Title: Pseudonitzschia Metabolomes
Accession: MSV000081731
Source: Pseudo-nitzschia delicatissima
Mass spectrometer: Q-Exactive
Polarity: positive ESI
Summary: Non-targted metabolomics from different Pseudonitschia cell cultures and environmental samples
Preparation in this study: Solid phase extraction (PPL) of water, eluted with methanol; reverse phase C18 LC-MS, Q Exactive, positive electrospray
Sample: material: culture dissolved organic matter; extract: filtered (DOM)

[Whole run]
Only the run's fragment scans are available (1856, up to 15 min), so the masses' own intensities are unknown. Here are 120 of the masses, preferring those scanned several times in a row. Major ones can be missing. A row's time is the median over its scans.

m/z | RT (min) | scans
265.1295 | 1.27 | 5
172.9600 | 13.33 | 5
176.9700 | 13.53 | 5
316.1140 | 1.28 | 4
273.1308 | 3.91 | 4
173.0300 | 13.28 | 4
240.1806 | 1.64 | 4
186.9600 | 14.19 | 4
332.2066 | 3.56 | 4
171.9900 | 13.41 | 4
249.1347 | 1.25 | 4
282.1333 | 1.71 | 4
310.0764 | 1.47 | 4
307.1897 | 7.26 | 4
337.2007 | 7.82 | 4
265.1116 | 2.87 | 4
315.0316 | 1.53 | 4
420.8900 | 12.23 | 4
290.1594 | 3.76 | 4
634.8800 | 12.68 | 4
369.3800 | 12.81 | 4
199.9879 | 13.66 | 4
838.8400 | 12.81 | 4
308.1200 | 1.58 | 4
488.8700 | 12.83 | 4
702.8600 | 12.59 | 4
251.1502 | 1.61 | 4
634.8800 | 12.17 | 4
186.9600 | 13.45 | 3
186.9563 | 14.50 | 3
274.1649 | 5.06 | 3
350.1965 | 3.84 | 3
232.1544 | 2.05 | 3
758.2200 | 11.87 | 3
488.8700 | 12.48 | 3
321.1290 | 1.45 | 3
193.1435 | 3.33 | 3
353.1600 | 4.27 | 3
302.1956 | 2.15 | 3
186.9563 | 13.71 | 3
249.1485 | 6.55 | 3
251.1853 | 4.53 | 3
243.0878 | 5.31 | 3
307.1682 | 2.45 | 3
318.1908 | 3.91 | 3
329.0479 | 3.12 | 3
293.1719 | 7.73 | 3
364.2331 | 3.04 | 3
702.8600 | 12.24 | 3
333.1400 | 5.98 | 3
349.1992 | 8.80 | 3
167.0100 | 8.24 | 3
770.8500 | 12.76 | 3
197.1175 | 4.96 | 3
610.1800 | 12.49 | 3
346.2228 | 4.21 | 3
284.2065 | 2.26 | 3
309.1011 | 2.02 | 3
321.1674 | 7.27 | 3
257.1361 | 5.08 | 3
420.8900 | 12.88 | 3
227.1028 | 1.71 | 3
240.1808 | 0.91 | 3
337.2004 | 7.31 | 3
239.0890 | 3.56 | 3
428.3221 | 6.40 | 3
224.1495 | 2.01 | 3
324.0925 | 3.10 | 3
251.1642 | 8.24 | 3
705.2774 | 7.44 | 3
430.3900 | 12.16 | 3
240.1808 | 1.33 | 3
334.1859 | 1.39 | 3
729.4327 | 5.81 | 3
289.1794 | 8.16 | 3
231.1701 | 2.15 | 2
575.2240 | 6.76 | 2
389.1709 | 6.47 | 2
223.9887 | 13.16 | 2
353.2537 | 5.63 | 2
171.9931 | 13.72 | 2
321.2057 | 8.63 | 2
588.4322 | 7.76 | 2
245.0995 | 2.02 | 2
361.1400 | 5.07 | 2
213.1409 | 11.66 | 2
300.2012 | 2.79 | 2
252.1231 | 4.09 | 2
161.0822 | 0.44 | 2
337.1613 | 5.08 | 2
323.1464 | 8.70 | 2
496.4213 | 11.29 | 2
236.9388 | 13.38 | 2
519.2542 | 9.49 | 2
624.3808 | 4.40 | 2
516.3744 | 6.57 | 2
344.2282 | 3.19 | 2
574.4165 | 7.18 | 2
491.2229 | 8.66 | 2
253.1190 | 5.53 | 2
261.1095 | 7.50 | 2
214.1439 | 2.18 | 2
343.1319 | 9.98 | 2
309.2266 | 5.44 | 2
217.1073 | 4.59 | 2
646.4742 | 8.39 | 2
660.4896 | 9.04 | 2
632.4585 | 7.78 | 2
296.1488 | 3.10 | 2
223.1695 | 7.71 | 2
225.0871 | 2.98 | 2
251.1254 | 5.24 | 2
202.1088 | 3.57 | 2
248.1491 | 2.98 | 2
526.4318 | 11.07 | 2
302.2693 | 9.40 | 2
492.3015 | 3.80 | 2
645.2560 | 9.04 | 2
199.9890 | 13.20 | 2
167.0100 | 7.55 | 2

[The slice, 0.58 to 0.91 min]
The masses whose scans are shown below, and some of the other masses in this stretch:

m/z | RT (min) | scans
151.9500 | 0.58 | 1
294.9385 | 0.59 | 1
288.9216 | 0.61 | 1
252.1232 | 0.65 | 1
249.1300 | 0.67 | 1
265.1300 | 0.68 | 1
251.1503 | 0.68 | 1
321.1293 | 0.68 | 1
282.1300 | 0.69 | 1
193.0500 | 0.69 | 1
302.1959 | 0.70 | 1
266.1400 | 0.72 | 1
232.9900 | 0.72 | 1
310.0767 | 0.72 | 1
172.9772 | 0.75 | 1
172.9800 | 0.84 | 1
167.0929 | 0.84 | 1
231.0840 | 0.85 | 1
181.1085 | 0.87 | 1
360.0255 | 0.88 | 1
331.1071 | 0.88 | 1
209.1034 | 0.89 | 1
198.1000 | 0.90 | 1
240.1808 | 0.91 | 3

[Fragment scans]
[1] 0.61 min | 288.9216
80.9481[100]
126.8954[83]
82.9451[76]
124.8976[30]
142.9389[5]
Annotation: Reads as inorganic or metal-containing ion. Estimated probability 0.80.

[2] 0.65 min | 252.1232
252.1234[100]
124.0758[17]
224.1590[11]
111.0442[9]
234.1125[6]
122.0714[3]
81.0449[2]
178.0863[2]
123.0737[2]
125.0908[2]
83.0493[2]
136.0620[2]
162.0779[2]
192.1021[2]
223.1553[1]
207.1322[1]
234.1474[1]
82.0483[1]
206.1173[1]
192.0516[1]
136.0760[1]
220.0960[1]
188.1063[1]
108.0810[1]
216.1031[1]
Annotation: Likely formula C13H17NO4 ([M+H]+, ion C13H18NO4+). Estimated probability 0.75.
Assigned peaks:
- 83.0493 = C5H7O+
- 108.0810 = C7H10N+
- 111.0442 = C6H7O2+
- 124.0758 = C7H10NO+
- 136.0760 = C8H10NO+
- 178.0863 = C10H12NO2+
- 188.1063 = C12H14NO+
- 192.1021 = C11H14NO2+
- 206.1173 = C12H16NO2+
- 216.1031 = C13H14NO2+
- 220.0960 = C12H14NO3+
- 234.1125 = C13H16NO3+
- 252.1234 = C13H18NO4+ (precursor)

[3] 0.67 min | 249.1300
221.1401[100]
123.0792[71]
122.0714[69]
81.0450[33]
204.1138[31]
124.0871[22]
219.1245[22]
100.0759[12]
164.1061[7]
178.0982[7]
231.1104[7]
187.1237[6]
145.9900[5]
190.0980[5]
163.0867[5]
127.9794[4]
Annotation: Not annotated.

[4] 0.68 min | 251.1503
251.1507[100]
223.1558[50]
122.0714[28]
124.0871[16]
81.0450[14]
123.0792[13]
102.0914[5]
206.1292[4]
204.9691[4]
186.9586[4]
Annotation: Likely formula C12H18N4O2 ([M+H]+, ion C12H19N4O2+). Estimated probability 0.76. Likely class: Diazines.
Assigned peaks:
- 81.0450 = C4H5N2+
- 102.0914 = C5H12NO+
- 122.0714 = C6H8N3+
- 123.0792 = C6H9N3+•
- 124.0871 = C6H10N3+
- 206.1292 = C11H16N3O+
- 223.1558 = C11H19N4O+
- 251.1507 = C12H19N4O2+ (precursor)
Chance of each structure for C12H18N4O2 [M+H]+:
- CC(=CCCO)N(C=O)Cc1cnc(C)nc1N 0.20
- CCC(=O)C(C)N(C=O)Cc1cnc(C)nc1N (in silico) 0.06
- something else 0.74

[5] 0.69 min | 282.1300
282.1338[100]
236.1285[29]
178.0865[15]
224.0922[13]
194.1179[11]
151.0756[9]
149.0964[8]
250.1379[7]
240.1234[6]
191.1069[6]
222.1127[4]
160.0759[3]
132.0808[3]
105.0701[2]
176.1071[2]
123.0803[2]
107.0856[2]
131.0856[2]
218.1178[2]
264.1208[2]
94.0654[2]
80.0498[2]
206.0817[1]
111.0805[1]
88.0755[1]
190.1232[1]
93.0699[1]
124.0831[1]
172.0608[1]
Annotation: Fragments with one fitting formula: 132.0808 C9H10N+, 131.0856 C10H11+, 107.0856 C8H11+, 105.0701 C8H9+, 94.0654 C6H8N+, 80.0498 C5H6N+.

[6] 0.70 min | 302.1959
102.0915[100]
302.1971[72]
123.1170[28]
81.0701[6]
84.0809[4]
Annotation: Tentatively CC1(C)CC(OC(=O)CCC(=O)O)CC(C)(C)N1CCO or a related isomer (C15H27NO5, [M+H]+). Estimated probability 0.52.
Assigned peaks:
- 81.0701 = C6H9+
- 84.0809 = C5H10N+
- 102.0915 = C5H12NO+
- 123.1170 = C9H15+
- 302.1971 = C15H28NO5+ (precursor)
Chance of each structure for C15H27NO5 [M+H]+:
- CC1(C)CC(OC(=O)CCC(=O)O)CC(C)(C)N1CCO 0.38
- CC1(C)CC(O)CC(C)(C)N1CCOC(=O)CCC(=O)O 0.05
- CCON1C(C)(C)CC(OC(=O)CCC(=O)O)CC1(C)C 0.04
- CC(O)N1C(C)(C)CC(OC(=O)CCC(=O)O)CC1(C)C 0.03
- something else 0.50

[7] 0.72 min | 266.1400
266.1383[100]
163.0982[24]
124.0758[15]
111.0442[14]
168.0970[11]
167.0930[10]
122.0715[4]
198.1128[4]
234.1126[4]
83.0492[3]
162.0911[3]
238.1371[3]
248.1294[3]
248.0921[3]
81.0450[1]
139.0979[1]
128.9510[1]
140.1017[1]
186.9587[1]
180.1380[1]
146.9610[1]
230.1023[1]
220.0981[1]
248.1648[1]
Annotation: Best ion formula, uncertain: C14H20NO4+. The call may need more than this one scan.

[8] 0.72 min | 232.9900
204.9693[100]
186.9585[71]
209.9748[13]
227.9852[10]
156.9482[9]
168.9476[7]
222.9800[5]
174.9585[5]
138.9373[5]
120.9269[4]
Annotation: Reads as inorganic or metal-containing ion. Estimated probability 0.80.

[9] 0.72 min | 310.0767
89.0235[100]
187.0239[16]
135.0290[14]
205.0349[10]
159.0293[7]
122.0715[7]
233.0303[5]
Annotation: Best ion formula, uncertain: C10H16NO10+. Estimated probability 0.61.
Assigned peaks:
- 89.0235 = C3H5O3+
- 135.0290 = C4H7O5+
- 159.0293 = C6H7O5+
- 187.0239 = C7H7O6+
- 205.0349 = C7H9O7+
- 233.0303 = C8H9O8+

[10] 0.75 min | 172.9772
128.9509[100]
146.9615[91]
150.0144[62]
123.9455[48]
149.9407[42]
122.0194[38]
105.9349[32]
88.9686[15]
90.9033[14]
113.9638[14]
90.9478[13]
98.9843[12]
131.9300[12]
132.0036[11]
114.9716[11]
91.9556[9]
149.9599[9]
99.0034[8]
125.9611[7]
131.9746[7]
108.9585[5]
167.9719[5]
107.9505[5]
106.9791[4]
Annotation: Reads as inorganic or metal-containing ion. Estimated probability 0.80.

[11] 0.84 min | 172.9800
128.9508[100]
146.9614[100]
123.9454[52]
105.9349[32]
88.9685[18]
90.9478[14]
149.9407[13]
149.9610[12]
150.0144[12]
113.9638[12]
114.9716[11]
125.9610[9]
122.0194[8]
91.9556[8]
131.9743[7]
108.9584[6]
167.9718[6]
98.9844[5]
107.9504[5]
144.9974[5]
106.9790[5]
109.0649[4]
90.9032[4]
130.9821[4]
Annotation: Reads as inorganic or metal-containing ion. Estimated probability 0.80.

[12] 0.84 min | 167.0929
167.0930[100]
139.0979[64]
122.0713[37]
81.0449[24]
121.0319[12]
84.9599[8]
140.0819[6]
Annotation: Likely formula C7H10N4O ([M+H]+, ion C7H11N4O+). Estimated probability 0.98.
Assigned peaks:
- 81.0449 = C4H5N2+
- 122.0713 = C6H8N3+
- 139.0979 = C6H11N4+
- 140.0819 = C6H10N3O+
- 167.0930 = C7H11N4O+ (precursor)
Chance of each structure for C7H10N4O [M+H]+:
- 4-amino-5-formamidomethyl-2-methylpyrimidine, Cc1ncc(CNC=O)c(N)n1 0.38
- something else 0.62

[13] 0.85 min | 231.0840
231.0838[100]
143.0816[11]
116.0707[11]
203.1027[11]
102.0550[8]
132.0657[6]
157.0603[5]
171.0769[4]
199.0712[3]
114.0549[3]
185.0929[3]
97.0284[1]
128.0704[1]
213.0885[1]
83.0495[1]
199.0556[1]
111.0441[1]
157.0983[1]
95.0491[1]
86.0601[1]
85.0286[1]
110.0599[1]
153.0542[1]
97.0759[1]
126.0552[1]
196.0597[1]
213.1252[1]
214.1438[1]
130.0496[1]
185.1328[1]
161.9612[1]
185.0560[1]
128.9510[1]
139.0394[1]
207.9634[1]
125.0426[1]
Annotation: Best ion formula, uncertain: C8H16NaO6+.

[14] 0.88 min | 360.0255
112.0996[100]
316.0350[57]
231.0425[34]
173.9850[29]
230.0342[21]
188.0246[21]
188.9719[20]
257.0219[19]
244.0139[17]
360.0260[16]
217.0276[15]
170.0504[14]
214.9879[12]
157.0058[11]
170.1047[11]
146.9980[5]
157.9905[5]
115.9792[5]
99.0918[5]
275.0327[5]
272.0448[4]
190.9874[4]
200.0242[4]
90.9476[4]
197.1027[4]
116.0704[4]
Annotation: Reads as iron adduct ion (FeC11H16N2O8+). Estimated probability 0.77.

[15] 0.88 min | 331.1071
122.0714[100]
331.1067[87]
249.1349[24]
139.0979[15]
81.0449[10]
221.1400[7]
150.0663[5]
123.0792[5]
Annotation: Best ion formula, uncertain: C12H19N4O5S+. Estimated probability 0.69.
Assigned peaks:
- 81.0449 = C4H5N2+
- 122.0714 = C6H8N3+
- 139.0979 = C6H11N4+
- 150.0663 = C7H8N3O+
- 221.1400 = C11H17N4O+
- 249.1349 = C12H17N4O2+
- 331.1067 = C12H19N4O5S+ (precursor)
Chance of each structure for C12H18N4O5S [M+H]+:
- CC(=C(CCO)S(=O)(=O)O)N(C=O)Cc1cnc(C)nc1N 0.13
- something else 0.87

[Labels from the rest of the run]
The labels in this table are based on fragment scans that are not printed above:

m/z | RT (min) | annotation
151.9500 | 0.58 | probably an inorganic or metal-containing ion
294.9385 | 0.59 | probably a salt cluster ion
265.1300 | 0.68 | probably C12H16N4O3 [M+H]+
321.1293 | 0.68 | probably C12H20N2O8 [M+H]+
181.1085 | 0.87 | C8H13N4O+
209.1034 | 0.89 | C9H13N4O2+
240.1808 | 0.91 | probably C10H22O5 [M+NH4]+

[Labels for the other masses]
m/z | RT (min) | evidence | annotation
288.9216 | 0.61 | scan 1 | probably an inorganic or metal-containing ion
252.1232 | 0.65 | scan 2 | probably C13H17NO4 [M+H]+
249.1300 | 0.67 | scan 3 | unassigned
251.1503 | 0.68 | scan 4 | probably C12H18N4O2 [M+H]+
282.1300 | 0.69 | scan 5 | unassigned
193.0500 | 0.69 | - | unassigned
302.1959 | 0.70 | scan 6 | tentatively CC1(C)CC(OC(=O)CCC(=O)O)CC(C)(C)N1CCO or an isomer, C15H27NO5 [M+H]+, usually a lab contaminant
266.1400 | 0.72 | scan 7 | tentatively C14H20NO4+
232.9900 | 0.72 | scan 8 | probably an inorganic or metal-containing ion
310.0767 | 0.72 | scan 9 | tentatively C10H16NO10+
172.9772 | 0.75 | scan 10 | probably an inorganic or metal-containing ion
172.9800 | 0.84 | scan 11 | probably an inorganic or metal-containing ion
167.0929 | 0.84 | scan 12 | probably C7H10N4O [M+H]+
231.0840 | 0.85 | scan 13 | tentatively C8H16NaO6+
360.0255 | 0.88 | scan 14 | probably an iron adduct ion
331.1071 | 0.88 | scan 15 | tentatively C12H19N4O5S+
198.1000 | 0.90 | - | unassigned